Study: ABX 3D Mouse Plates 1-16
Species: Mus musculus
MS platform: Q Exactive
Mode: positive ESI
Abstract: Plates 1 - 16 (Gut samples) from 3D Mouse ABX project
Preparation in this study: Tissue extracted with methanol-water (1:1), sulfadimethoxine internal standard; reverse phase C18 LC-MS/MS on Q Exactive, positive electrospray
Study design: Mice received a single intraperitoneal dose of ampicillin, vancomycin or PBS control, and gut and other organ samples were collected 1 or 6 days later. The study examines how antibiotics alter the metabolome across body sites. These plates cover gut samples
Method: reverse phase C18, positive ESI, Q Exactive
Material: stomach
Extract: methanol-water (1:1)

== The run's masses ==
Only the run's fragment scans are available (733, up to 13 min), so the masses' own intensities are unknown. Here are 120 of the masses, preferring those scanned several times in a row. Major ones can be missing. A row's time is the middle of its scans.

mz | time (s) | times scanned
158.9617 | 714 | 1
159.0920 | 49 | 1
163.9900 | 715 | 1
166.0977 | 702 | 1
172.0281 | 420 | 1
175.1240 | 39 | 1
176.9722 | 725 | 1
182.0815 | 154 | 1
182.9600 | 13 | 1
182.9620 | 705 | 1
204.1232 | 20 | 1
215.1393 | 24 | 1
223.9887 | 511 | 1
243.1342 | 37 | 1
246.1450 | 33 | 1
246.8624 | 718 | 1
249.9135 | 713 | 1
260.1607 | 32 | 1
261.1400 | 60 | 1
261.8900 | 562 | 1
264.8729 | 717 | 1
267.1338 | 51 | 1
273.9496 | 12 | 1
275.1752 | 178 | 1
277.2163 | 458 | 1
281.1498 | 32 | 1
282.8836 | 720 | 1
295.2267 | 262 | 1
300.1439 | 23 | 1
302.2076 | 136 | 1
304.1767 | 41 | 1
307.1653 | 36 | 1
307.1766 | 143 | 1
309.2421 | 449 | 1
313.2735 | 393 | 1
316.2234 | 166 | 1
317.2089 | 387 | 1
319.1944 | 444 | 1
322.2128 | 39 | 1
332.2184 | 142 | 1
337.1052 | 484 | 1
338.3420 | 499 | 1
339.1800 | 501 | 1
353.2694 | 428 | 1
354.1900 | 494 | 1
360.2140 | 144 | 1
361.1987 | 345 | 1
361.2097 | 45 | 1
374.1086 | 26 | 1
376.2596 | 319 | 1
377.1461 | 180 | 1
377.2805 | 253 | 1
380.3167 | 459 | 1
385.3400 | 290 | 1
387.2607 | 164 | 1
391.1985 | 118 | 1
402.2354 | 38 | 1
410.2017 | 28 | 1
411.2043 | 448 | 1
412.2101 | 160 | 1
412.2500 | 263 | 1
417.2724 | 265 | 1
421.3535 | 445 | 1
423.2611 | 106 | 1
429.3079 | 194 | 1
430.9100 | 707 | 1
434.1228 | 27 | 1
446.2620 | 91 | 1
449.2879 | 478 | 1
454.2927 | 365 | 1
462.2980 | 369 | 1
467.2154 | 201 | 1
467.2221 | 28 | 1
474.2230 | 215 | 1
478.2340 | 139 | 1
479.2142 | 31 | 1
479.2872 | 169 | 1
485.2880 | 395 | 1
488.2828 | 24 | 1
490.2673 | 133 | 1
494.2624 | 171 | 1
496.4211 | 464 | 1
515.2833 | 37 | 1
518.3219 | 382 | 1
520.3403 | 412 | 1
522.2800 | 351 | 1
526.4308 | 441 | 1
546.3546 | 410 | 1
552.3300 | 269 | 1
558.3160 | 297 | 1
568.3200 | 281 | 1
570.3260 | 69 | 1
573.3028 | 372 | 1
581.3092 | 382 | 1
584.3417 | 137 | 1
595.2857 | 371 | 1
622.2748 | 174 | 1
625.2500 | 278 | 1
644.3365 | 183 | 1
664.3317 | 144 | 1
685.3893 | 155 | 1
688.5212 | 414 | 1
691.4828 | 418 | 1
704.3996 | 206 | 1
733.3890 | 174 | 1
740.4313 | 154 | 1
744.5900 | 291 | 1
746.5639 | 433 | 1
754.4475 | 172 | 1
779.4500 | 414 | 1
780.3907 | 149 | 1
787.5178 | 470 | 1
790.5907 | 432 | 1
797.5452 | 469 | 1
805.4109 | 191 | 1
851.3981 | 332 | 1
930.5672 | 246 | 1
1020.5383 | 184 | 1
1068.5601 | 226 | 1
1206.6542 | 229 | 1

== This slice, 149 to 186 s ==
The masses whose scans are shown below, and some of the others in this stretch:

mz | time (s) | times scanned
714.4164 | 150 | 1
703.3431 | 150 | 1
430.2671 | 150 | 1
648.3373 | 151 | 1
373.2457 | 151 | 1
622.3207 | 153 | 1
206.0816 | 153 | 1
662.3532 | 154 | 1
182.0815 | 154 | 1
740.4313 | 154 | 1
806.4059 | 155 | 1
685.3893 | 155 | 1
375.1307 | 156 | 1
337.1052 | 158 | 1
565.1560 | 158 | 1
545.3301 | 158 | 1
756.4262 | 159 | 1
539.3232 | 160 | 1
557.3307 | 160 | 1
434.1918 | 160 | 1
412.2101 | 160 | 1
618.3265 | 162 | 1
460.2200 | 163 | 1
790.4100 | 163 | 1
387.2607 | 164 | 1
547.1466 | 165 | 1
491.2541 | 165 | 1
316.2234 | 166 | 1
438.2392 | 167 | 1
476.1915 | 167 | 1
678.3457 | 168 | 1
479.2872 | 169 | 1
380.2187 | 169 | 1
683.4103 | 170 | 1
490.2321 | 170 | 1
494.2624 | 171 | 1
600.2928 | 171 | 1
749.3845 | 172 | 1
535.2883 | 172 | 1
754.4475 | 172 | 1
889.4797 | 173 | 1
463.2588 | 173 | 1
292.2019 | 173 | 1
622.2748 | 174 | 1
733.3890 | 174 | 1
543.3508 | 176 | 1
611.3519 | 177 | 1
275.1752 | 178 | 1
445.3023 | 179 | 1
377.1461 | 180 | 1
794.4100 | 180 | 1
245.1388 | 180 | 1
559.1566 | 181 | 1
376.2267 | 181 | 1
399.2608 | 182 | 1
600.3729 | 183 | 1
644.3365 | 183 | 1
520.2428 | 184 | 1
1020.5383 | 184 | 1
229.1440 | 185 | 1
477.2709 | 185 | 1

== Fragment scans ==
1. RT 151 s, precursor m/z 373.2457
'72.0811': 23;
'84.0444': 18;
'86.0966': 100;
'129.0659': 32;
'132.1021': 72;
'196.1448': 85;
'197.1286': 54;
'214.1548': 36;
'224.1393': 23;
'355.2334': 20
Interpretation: Ion C17H33N4O5+, likely [M+H]+ of C17H32N4O5; structure open. Confidence 0.98.
Chance of each structure for C17H32N4O5 [M+H]+: Gln-Ile-Leu, CCC(C)C(NC(=O)C(N)CCC(N)=O)C(=O)NC(CC(C)C)C(=O)O, p=0.08 | Gln-Leu-Ile, CCC(C)C(NC(=O)C(CC(C)C)NC(=O)C(N)CCC(N)=O)C(=O)O, p=0.05 | Gln-Leu-Leu, CC(C)CC(NC(=O)C(CC(C)C)NC(=O)C(N)CCC(N)=O)C(=O)O, p=0.05 | none of these, p=0.82
Peaks: 355.2334: C17H31N4O4+ | 224.1393: C11H18N3O2+ | 214.1548: C10H20N3O2+ | 197.1286: C10H17N2O2+ | 196.1448: C10H18N3O+ | 132.1021: C6H14NO2+ | 129.0659: C5H9N2O2+ | 86.0966: C5H12N+ | 84.0444: C4H6NO+ | 72.0811: C4H10N+

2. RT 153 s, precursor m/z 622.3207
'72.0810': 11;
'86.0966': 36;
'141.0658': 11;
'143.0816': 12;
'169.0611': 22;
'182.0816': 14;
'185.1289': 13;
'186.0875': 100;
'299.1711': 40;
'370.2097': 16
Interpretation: Tentative composition C26H45N7NaO9+. This ion alone may not settle the call. Confidence 0.58.
Peaks: 186.0875: C7H12N3O3+ | 185.1289: C9H17N2O2+ | 182.0816: C9H12NO3+ | 169.0611: C7H9N2O3+ | 143.0816: C6H11N2O2+ | 141.0658: C6H9N2O2+ | 86.0966: C5H12N+ | 72.0810: C4H10N+

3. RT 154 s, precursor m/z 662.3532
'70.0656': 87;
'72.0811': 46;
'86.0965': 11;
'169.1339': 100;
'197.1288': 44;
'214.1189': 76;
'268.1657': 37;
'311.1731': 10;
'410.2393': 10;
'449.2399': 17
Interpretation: Tentative composition C31H48N7O9+. Confidence 0.77.
Peaks: 449.2399: C22H33N4O6+ | 268.1657: C13H22N3O3+ | 214.1189: C9H16N3O3+ | 197.1288: C10H17N2O2+ | 169.1339: C9H17N2O+ | 86.0965: C5H12N+ | 72.0811: C4H10N+ | 70.0656: C4H8N+

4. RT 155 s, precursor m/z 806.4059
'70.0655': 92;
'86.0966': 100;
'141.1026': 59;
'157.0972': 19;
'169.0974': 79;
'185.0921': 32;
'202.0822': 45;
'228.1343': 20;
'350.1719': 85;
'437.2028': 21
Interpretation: Tentative composition C36H56N9O12+. Confidence 0.59.
Peaks: 228.1343: C10H18N3O3+ | 202.0822: C7H12N3O4+ | 185.0921: C8H13N2O3+ | 169.0974: C8H13N2O2+ | 157.0972: C7H13N2O2+ | 141.1026: C7H13N2O+ | 86.0966: C5H12N+ | 70.0655: C4H8N+

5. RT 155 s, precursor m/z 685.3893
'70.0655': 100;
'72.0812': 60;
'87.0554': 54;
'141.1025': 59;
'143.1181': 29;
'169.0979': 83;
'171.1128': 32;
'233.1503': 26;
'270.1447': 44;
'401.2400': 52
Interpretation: Small ions: 143.1181 C7H15N2O+, 141.1025 C7H13N2O+, 87.0554 C3H7N2O+, 72.0812 C4H10N+, 70.0655 C4H8N+. Often a marker: 70.0655 (proline immonium); isomers are possible.

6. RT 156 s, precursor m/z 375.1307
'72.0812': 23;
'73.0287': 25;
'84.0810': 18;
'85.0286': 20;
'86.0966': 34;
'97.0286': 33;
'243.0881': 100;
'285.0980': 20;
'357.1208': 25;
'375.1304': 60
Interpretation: Tentative composition C17H19N4O6+. Confidence 0.59.
Chance of each structure for C17H18N4O6 [M+H]+: Vitamin B2 aldehyde, Cc1cc2nc3c(=O)[nH]c(=O)nc-3n(CC(O)C(O)C(O)C=O)c2cc1C, p=0.27 | Cc1cc2nc3c(=O)[nH]c(=O)nc-3n(CC3OC(O)C(O)C3O)c2cc1C, p=0.09 | none of these, p=0.64
Peaks: 375.1304: C17H19N4O6+ (precursor) | 357.1208: C17H17N4O5+ | 285.0980: C14H13N4O3+ | 243.0881: C12H11N4O2+ | 97.0286: C5H5O2+ | 86.0966: C5H12N+ | 85.0286: C4H5O2+ | 84.0810: C5H10N+ | 73.0287: C3H5O2+ | 72.0812: C4H10N+

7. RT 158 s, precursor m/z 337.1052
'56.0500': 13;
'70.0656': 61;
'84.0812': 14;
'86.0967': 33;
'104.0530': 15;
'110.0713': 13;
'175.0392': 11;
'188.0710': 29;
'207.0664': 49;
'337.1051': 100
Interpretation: Small ions: 110.0713 C5H8N3+, 86.0967 C5H12N+, 84.0812 C5H10N+, 70.0656 C4H8N+, 56.0500 C3H6N+. Often a marker: 110.0713 (histidine immonium), 86.0967 (leucine or isoleucine immonium), 84.0812 (lysine or pipecolate immonium); isomers are possible.

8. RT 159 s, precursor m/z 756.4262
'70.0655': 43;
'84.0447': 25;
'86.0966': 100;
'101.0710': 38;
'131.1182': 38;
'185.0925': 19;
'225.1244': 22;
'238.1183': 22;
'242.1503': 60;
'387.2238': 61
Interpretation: Ion C33H58N9O11+, likely [M+H]+ of C33H57N9O11; structure open. Confidence 0.89. Likely class: Polypeptides.
Peaks: 242.1503: C11H20N3O3+ | 238.1183: C11H16N3O3+ | 225.1244: C11H17N2O3+ | 185.0925: C8H13N2O3+ | 131.1182: C6H15N2O+ | 101.0710: C4H9N2O+ | 86.0966: C5H12N+ | 84.0447: C4H6NO+ | 70.0655: C4H8N+

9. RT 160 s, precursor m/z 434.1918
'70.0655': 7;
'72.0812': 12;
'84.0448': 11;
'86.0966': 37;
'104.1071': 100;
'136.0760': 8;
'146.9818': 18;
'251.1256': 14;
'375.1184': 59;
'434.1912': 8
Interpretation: Tentatively the lipid LPC 9:1;O (C17H34NO8P, [M+Na]+). Confidence 0.51.
Peaks: 434.1912: C17H34NNaO8P+ (precursor) | 375.1184: C14H25NaO8P+ | 251.1256: C12H20NaO4+ | 146.9818: C2H5NaO4P+ | 136.0760: C8H10NO+ | 104.1071: C5H14NO+ | 86.0966: C5H12N+ | 84.0448: C4H6NO+ | 72.0812: C4H10N+ | 70.0655: C4H8N+

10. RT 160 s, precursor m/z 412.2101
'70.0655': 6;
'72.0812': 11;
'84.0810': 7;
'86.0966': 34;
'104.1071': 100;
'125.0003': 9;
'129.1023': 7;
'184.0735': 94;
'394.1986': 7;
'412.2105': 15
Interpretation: Appears at about the same time as scan 9, and the two masses fit one molecule, C17H34NO8P, as [M+Na]+ there and [M+H]+ here. Tentatively the lipid LPC 9:1;O (C17H34NO8P, [M+H]+). Confidence 0.74.
Peaks: 412.2105: C17H35NO8P+ (precursor) | 394.1986: C17H33NO7P+ | 184.0735: C5H15NO4P+ | 125.0003: C2H6O4P+ | 104.1071: C5H14NO+ | 86.0966: C5H12N+ | 84.0810: C5H10N+ | 72.0812: C4H10N+ | 70.0655: C4H8N+

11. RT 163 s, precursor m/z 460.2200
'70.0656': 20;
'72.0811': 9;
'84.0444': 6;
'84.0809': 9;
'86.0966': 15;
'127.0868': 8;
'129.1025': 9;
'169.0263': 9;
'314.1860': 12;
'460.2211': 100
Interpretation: Ion C25H31N3NaO4+, likely [M+Na]+ of C25H31N3O4; structure open. Confidence 0.75.
Chance of each structure for C25H31N3O4 [M+Na]+: Dicoumaroyl Spermidine, O=C(C=Cc1ccc(O)cc1)NCCCCNCCCNC(=O)C=Cc1ccc(O)cc1, p=0.14 | O=C1CC(c2ccc(O)cc2)NCCCN(C(=O)C=Cc2ccc(O)cc2)CCCCN1, p=0.13 | Lunarine, O=C1CCC23C=CC(=O)NCCCCNCCCNC(=O)C=Cc4ccc(c2c4)OC3C1, p=0.08 | none of these, p=0.65
Peaks: 460.2211: C25H31N3NaO4+ (precursor) | 169.0263: C9H6NaO2+ | 129.1025: C6H13N2O+ | 127.0868: C6H11N2O+ | 86.0966: C5H12N+ | 84.0809: C5H10N+ | 84.0444: C4H6NO+ | 72.0811: C4H10N+ | 70.0656: C4H8N+

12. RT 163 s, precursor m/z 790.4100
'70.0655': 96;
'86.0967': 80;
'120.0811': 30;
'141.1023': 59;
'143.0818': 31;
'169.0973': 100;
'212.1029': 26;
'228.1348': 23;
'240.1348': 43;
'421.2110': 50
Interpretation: Tentative composition C36H56N9O11+. Confidence 0.69.
Peaks: 240.1348: C11H18N3O3+ | 228.1348: C10H18N3O3+ | 212.1029: C9H14N3O3+ | 169.0973: C8H13N2O2+ | 143.0818: C6H11N2O2+ | 141.1023: C7H13N2O+ | 120.0811: C8H10N+ | 86.0967: C5H12N+ | 70.0655: C4H8N+

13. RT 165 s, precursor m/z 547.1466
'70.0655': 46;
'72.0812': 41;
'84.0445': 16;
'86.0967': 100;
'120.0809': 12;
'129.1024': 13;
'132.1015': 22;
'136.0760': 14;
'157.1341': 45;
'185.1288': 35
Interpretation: Small ions: 157.1341 C8H17N2O+, 136.0760 C8H10NO+, 129.1024 C6H13N2O+, 120.0809 C8H10N+, 86.0967 C5H12N+, 84.0445 C4H6NO+, 72.0812 C4H10N+, 70.0655 C4H8N+. Often a marker: 86.0967 (leucine or isoleucine immonium), 84.0445 (glutamate or glutamine fragment), 70.0655 (proline immonium); isomers are possible.

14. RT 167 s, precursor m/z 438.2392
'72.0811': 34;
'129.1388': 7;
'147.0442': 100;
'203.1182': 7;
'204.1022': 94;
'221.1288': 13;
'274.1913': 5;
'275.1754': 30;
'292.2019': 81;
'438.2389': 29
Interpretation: Elutes with scan 11, and together they fit one molecule, C25H31N3O4, as [M+Na]+ there and [M+H]+ here. Tentative: Dicoumaroyl Spermidine (C25H31N3O4, [M+H]+), O=C(C=Cc1ccc(O)cc1)NCCCCNCCCNC(=O)C=Cc1ccc(O)cc1, or a close isomer.
Peaks: 438.2389: C25H32N3O4+ (precursor) | 292.2019: C16H26N3O2+ | 275.1754: C16H23N2O2+ | 274.1913: C16H24N3O+ | 221.1288: C12H17N2O2+ | 204.1022: C12H14NO2+ | 203.1182: C12H15N2O+ | 147.0442: C9H7O2+ | 129.1388: C7H17N2+ | 72.0811: C4H10N+

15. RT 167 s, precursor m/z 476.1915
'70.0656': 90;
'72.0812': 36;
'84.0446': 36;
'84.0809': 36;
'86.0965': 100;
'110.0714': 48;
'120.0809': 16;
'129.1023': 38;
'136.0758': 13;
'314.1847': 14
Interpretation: Small ions: 120.0809 C8H10N+, 110.0714 C5H8N3+, 86.0965 C5H12N+, 84.0809 C5H10N+, 84.0446 C4H6NO+, 72.0812 C4H10N+, 70.0656 C4H8N+. Often a marker: 120.0809 (phenylalanine immonium), 110.0714 (histidine immonium), 86.0965 (leucine or isoleucine immonium); isomers are possible.

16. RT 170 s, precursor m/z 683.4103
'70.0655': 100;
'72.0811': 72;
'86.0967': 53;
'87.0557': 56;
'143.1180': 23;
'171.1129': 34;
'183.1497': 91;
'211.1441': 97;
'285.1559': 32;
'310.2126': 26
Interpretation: Tentative composition C31H55N8O9+. Confidence 0.69.
Peaks: 310.2126: C16H28N3O3+ | 211.1441: C11H19N2O2+ | 183.1497: C10H19N2O+ | 171.1129: C8H15N2O2+ | 143.1180: C7H15N2O+ | 87.0557: C3H7N2O+ | 86.0967: C5H12N+ | 72.0811: C4H10N+ | 70.0655: C4H8N+

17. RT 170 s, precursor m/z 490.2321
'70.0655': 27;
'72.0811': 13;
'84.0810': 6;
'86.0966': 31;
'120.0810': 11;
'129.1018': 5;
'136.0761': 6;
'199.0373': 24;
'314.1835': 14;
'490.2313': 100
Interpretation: [M+Na]+ of C26H33N3O5; a weak lead is COc1cc(C=CC(=O)N(CCCCN)CCCNC(=O)C=Cc2ccc(O)cc2)ccc1O or something close to it. This ion alone may not settle the call. Confidence 0.51.
Peaks: 490.2313: C26H33N3NaO5+ (precursor) | 314.1835: C16H25N3NaO2+ | 199.0373: C10H8NaO3+ | 136.0761: C8H10NO+ | 129.1018: C6H13N2O+ | 120.0810: C8H10N+ | 86.0966: C5H12N+ | 84.0810: C5H10N+ | 72.0811: C4H10N+ | 70.0655: C4H8N+

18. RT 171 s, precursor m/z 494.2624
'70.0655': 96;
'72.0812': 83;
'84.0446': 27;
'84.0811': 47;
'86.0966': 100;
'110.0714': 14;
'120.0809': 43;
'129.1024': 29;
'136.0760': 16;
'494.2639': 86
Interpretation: Ion C26H37N3NaO5+, likely [M+Na]+ of C26H37N3O5; structure open. This ion alone may not settle the call. Confidence 0.76.
Peaks: 494.2639: C26H37N3NaO5+ (precursor) | 136.0760: C8H10NO+ | 129.1024: C6H13N2O+ | 120.0809: C8H10N+ | 110.0714: C5H8N3+ | 86.0966: C5H12N+ | 84.0811: C5H10N+ | 84.0446: C4H6NO+ | 72.0812: C4H10N+ | 70.0655: C4H8N+

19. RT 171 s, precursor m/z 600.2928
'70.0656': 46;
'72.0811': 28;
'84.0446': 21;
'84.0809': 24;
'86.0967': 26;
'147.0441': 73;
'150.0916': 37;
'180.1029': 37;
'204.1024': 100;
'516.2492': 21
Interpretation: Ion C31H42N3O9+, likely [M+H]+ of C31H41N3O9; structure open. Confidence 0.84.
Peaks: 516.2492: C30H34N3O5+ | 204.1024: C12H14NO2+ | 180.1029: C10H14NO2+ | 150.0916: C9H12NO+ | 147.0441: C9H7O2+ | 86.0967: C5H12N+ | 84.0809: C5H10N+ | 84.0446: C4H6NO+ | 72.0811: C4H10N+ | 70.0656: C4H8N+

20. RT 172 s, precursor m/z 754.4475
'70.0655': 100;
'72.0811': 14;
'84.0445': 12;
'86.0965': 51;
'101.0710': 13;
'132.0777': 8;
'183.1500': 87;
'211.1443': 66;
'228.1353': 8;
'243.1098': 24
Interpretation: Small ions: 101.0710 C4H9N2O+, 86.0965 C5H12N+, 84.0445 C4H6NO+, 72.0811 C4H10N+, 70.0655 C4H8N+. Often a marker: 86.0965 (leucine or isoleucine immonium), 70.0655 (proline immonium); isomers are possible.

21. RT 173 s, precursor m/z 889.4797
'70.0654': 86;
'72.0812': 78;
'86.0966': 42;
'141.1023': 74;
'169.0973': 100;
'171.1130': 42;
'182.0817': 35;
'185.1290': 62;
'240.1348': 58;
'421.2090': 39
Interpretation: Ion C41H65N10O12+, likely [M+H]+ of C41H64N10O12; structure open. This scan alone may not settle the call. Confidence 0.81.
Peaks: 240.1348: C11H18N3O3+ | 185.1290: C9H17N2O2+ | 182.0817: C9H12NO3+ | 171.1130: C8H15N2O2+ | 169.0973: C8H13N2O2+ | 141.1023: C7H13N2O+ | 86.0966: C5H12N+ | 72.0812: C4H10N+ | 70.0654: C4H8N+

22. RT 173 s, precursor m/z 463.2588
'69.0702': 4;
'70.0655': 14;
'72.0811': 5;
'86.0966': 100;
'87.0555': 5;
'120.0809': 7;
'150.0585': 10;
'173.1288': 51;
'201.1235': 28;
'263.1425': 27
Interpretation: Ion C20H39N4O6S+, likely [M+H]+ of C20H38N4O6S; structure open. Confidence 0.78.
Peaks: 263.1425: C11H23N2O3S+ | 201.1235: C9H17N2O3+ | 173.1288: C8H17N2O2+ | 150.0585: C5H12NO2S+ | 120.0809: C8H10N+ | 87.0555: C3H7N2O+ | 86.0966: C5H12N+ | 72.0811: C4H10N+ | 70.0655: C4H8N+ | 69.0702: C5H9+

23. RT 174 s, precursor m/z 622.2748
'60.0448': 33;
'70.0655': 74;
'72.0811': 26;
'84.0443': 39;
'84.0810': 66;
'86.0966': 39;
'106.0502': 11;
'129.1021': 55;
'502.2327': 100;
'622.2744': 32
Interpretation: Comes out with scan 19, and the two masses fit one molecule, C31H41N3O9, as [M+H]+ there and [M+Na]+ here. The ion is then C31H41N3NaO9+.
Peaks: 622.2744: C31H41N3NaO9+ (precursor) | 129.1021: C6H13N2O+ | 106.0502: C3H8NO3+ | 86.0966: C5H12N+ | 84.0810: C5H10N+ | 84.0443: C4H6NO+ | 72.0811: C4H10N+ | 70.0655: C4H8N+ | 60.0448: C2H6NO+

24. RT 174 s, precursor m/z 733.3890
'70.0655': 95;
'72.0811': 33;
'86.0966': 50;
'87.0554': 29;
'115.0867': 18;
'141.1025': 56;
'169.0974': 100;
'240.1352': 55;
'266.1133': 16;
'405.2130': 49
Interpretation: Ion C34H53N8O10+, likely [M+H]+ of C34H52N8O10; structure open. Confidence 0.90. Likely class: Polypeptides.
Peaks: 266.1133: C12H16N3O4+ | 240.1352: C11H18N3O3+ | 169.0974: C8H13N2O2+ | 141.1025: C7H13N2O+ | 115.0867: C5H11N2O+ | 87.0554: C3H7N2O+ | 86.0966: C5H12N+ | 72.0811: C4H10N+ | 70.0655: C4H8N+

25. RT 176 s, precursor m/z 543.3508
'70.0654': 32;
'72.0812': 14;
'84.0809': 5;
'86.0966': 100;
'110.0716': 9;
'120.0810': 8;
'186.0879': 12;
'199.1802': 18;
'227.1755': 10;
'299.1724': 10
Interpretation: Ion C25H47N6O7+, likely [M+H]+ of C25H46N6O7; structure open. Confidence 0.86. Likely class: Carboxylic acids and derivatives. This scan alone may not settle the call.
Peaks: 299.1724: C13H23N4O4+ | 227.1755: C12H23N2O2+ | 199.1802: C11H23N2O+ | 186.0879: C7H12N3O3+ | 120.0810: C8H10N+ | 110.0716: C5H8N3+ | 86.0966: C5H12N+ | 84.0809: C5H10N+ | 72.0812: C4H10N+ | 70.0654: C4H8N+

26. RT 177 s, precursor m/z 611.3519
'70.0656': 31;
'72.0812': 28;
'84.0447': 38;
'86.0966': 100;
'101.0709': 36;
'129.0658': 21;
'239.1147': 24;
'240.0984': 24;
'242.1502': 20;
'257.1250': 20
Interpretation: Tentative composition C27H47N8O8+. This ion alone may not settle the call. Confidence 0.80.
Peaks: 242.1502: C11H20N3O3+ | 239.1147: C10H15N4O3+ | 129.0658: C5H9N2O2+ | 101.0709: C4H9N2O+ | 86.0966: C5H12N+ | 84.0447: C4H6NO+ | 72.0812: C4H10N+ | 70.0656: C4H8N+

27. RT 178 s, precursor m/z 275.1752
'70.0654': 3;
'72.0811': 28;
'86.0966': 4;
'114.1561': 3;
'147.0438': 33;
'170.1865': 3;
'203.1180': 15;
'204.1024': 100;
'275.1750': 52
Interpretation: [M+H]+ of C16H22N2O2, probably O=C(C=Cc1ccc(O)cc1)NCCCN1CCCC1. Confidence 0.73.
Chance of each structure for C16H22N2O2 [M+H]+: O=C(C=Cc1ccc(O)cc1)NCCCN1CCCC1, p=0.73 | none of these, p=0.27
Peaks: 275.1750: C16H23N2O2+ (precursor) | 204.1024: C12H14NO2+ (piece *CCCNC(=O)C=Cc1ccc(O)cc1) | 203.1180: C12H15N2O+ | 147.0438: C9H7O2+ coumaroyl acylium | 72.0811: C4H10N+ (piece *N1CCCC1)

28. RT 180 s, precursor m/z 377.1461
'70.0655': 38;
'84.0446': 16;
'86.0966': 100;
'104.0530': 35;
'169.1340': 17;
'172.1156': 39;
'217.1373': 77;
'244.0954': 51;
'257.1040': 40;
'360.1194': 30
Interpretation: [M+H]+ of C17H20N4O6, probably Riboflavin, Cc1cc2nc3c(=O)[nH]c(=O)nc-3n(CC(O)C(O)C(O)CO)c2cc1C. Confidence 0.73. Likely class: Pteridines and derivatives. This scan alone may not settle the call.
Chance of each structure for C17H20N4O6 [M+H]+: Riboflavin, Cc1cc2nc3c(=O)[nH]c(=O)nc-3n(CC(O)C(O)C(O)CO)c2cc1C, p=0.73 | none of these, p=0.27
Peaks: 360.1194: C17H18N3O6+ | 257.1040: C13H13N4O2+ (piece *Cn1c2nc(=O)[nH]c(=O)c-2nc2cc(C)c(C)cc21) | 169.1340: C9H17N2O+ | 86.0966: C5H12N+ | 84.0446: C4H6NO+ | 70.0655: C4H8N+

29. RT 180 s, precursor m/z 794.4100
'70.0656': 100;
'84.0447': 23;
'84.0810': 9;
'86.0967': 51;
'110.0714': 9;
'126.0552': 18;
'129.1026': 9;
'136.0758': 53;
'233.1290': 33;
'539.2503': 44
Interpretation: Small ions: 129.1026 C6H13N2O+, 126.0552 C6H8NO2+, 110.0714 C5H8N3+, 86.0967 C5H12N+, 84.0810 C5H10N+, 84.0447 C4H6NO+, 70.0656 C4H8N+. Often a marker: 86.0967 (leucine or isoleucine immonium), 84.0447 (glutamate or glutamine fragment), 70.0656 (proline immonium); isomers are possible.

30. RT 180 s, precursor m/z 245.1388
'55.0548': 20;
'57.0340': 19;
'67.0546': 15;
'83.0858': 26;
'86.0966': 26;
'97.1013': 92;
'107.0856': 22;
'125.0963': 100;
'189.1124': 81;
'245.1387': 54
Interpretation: Precursor loses C6H10O5 to 83.0858. Small ions: 125.0963 C8H13O+, 107.0856 C8H11+, 97.1013 C7H13+, 86.0966 C5H12N+, 83.0858 C6H11+, 67.0546 C5H7+, 57.0340 C3H5O+, 55.0548 C4H7+. Often a marker: 86.0966 (leucine or isoleucine immonium); isomers are possible.

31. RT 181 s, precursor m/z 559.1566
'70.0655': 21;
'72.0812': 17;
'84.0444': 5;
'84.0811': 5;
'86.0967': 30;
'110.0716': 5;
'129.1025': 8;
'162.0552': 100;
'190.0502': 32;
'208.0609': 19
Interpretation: Small ions: 129.1025 C6H13N2O+, 86.0967 C5H12N+, 84.0811 C5H10N+, 72.0812 C4H10N+, 70.0655 C4H8N+. Often a marker: 86.0967 (leucine or isoleucine immonium), 70.0655 (proline immonium); isomers are possible. Tentative formulas, best first: C18H33N4O12P2+, score 0.14.

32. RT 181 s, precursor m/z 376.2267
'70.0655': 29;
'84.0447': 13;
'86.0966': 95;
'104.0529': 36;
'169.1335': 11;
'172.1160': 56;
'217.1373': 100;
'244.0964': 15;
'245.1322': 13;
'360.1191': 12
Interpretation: Small ions: 86.0966 C5H12N+, 84.0447 C4H6NO+, 70.0655 C4H8N+. Often a marker: 86.0966 (leucine or isoleucine immonium), 70.0655 (proline immonium); isomers are possible. Tentative formulas, best first: C17H34N3O4S+, score 0.29.

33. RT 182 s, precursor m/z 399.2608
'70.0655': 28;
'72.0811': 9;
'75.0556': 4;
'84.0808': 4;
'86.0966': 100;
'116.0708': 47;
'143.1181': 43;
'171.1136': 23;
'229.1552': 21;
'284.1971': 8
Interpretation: [M+H]+ of C19H34N4O5; a weak lead is Ile-Gly-Leu-Pro, CCC(C)C(N)C(=O)NCC(=O)NC(CC(C)C)C(=O)N1CCCC1C(=O)O or something close to it. Confidence 0.52.
Peaks: 284.1971: C14H26N3O3+ | 229.1552: C11H21N2O3+ | 171.1136: C8H15N2O2+ | 143.1181: C7H15N2O+ | 116.0708: C5H10NO2+ | 86.0966: C5H12N+ | 84.0808: C5H10N+ | 72.0811: C4H10N+ | 70.0655: C4H8N+

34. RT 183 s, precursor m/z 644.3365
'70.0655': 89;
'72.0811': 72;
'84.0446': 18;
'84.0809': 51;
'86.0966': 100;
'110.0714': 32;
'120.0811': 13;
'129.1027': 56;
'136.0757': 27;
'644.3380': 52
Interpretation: Small ions: 129.1027 C6H13N2O+, 120.0811 C8H10N+, 110.0714 C5H8N3+, 86.0966 C5H12N+, 84.0809 C5H10N+, 84.0446 C4H6NO+, 72.0811 C4H10N+, 70.0655 C4H8N+. Often a marker: 110.0714 (histidine immonium), 86.0966 (leucine or isoleucine immonium), 84.0809 (lysine or pipecolate immonium); isomers are possible.

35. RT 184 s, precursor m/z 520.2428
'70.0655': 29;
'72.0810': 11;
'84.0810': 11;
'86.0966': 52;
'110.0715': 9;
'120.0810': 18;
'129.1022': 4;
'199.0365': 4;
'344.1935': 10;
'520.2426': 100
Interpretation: Ion C27H35N3NaO6+, likely [M+Na]+ of C27H35N3O6; structure open. Confidence 0.72.
Chance of each structure for C27H35N3O6 [M+Na]+: COc1cc(C=CC(=O)NCCCN(CCCCN)C(=O)C=Cc2ccc(O)c(OC)c2)ccc1O, p=0.07 | COc1cc(C=CC(=O)NCCCCN(CCCN)C(=O)C=Cc2ccc(O)c(OC)c2)ccc1O, p=0.04 | Di-feruloyl-spermidine, COc1cc(C=CC(=O)NCCCCNCCCNC(=O)C=Cc2ccc(O)c(OC)c2)ccc1O, p=0.04 | none of these, p=0.85
Peaks: 520.2426: C27H35N3NaO6+ (precursor) | 344.1935: C17H27N3NaO3+ | 199.0365: C10H8NaO3+ | 129.1022: C6H13N2O+ | 120.0810: C8H10N+ | 110.0715: C5H8N3+ | 86.0966: C5H12N+ | 84.0810: C5H10N+ | 72.0810: C4H10N+ | 70.0655: C4H8N+

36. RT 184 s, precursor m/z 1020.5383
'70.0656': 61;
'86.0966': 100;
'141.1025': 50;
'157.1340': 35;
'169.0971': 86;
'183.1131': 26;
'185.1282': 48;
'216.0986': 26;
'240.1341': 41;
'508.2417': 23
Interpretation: Small ions: 157.1340 C8H17N2O+, 141.1025 C7H13N2O+, 86.0966 C5H12N+, 70.0656 C4H8N+. Often a marker: 86.0966 (leucine or isoleucine immonium), 70.0656 (proline immonium); isomers are possible.

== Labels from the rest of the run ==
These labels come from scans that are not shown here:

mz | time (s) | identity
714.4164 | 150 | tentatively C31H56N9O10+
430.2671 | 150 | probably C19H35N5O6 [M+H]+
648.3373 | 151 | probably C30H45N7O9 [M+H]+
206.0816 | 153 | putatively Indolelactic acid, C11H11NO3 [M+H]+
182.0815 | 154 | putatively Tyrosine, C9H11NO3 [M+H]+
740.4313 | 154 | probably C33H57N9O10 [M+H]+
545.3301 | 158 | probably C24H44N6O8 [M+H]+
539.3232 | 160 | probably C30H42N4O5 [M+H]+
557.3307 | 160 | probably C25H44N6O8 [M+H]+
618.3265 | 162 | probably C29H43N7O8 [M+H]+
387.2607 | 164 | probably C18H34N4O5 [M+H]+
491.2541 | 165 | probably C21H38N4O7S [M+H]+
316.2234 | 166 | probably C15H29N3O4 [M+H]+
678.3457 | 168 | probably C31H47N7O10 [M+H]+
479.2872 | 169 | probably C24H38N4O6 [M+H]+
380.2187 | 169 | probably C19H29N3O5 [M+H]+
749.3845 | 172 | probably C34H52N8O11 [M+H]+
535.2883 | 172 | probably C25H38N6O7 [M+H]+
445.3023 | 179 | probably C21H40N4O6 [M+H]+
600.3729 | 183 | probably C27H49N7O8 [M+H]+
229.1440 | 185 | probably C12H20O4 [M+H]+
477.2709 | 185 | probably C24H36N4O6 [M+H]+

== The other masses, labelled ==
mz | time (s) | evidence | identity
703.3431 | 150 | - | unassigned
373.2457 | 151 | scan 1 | probably C17H32N4O5 [M+H]+
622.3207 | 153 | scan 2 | tentatively C26H45N7NaO9+
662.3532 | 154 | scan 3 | tentatively C31H48N7O9+
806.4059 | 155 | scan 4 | tentatively C36H56N9O12+
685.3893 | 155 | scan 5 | unassigned
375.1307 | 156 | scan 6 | tentatively C17H19N4O6+
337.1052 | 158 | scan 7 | unassigned
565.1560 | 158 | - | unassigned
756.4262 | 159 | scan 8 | probably C33H57N9O11 [M+H]+
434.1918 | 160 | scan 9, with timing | probably [M+Na]+ of the molecule that gives 412.2101 (tentatively LPC 9:1;O)
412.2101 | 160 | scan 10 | tentatively LPC 9:1;O, C17H34NO8P [M+H]+
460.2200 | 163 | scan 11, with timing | probably [M+Na]+ of the molecule that gives 438.2392 (tentatively Dicoumaroyl Spermidine or an isomer)
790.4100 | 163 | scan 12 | tentatively C36H56N9O11+
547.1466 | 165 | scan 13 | unassigned
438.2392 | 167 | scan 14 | tentatively Dicoumaroyl Spermidine or an isomer, C25H31N3O4 [M+H]+
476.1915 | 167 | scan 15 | unassigned
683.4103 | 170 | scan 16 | tentatively C31H55N8O9+
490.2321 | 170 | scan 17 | tentatively COc1cc(C=CC(=O)N(CCCCN)CCCNC(=O)C=Cc2ccc(O)cc2)ccc1O or an isomer, C26H33N3O5 [M+Na]+
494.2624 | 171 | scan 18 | probably C26H37N3O5 [M+Na]+
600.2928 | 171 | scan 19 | probably C31H41N3O9 [M+H]+
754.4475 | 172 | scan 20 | unassigned
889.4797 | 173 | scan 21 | probably C41H64N10O12 [M+H]+
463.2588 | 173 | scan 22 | probably C20H38N4O6S [M+H]+
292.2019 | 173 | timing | probably [M+NH4]+ of the molecule that gives 275.1752 (likely O=C(C=Cc1ccc(O)cc1)NCCCN1CCCC1)
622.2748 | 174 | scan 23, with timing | probably [M+Na]+ of the molecule that gives 600.2928 (C31H41N3O9)
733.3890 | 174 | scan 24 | probably C34H52N8O10 [M+H]+
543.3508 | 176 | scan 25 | probably C25H46N6O7 [M+H]+
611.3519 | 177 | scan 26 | tentatively C27H47N8O8+
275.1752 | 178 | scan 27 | likely O=C(C=Cc1ccc(O)cc1)NCCCN1CCCC1, C16H22N2O2 [M+H]+
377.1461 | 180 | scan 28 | likely Riboflavin, C17H20N4O6 [M+H]+
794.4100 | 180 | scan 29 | unassigned
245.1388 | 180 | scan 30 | unassigned
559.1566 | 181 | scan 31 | unassigned
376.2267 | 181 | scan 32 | unassigned
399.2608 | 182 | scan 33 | tentatively Ile-Gly-Leu-Pro or an isomer, C19H34N4O5 [M+H]+
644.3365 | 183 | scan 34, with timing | probably [M+2Na-H]+ of the molecule that gives 600.3729 (C27H49N7O8)
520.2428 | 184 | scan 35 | probably C27H35N3O6 [M+Na]+
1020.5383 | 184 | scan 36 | unassigned

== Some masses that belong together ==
- At 160 s, 2 masses probably come from one molecule, tentatively LPC 9:1;O (C17H34NO8P): 412.2101 [M+H]+ and 434.1918 [M+Na]+.
- At 167 s, 2 masses probably come from one molecule, tentatively Dicoumaroyl Spermidine or an isomer (C25H31N3O4): 438.2392 [M+H]+ and 460.2200 [M+Na]+.
- At 171 s, 2 masses probably come from one molecule, C31H41N3O9: 600.2928 [M+H]+ and 622.2748 [M+Na]+.
- At 178 s, 2 masses probably come from one molecule, likely O=C(C=Cc1ccc(O)cc1)NCCCN1CCCC1 (C16H22N2O2): 275.1752 [M+H]+ and 292.2019 [M+NH4]+.
- At 183 s, 2 masses probably come from one molecule, C27H49N7O8: 600.3729 [M+H]+ and 644.3365 [M+2Na-H]+.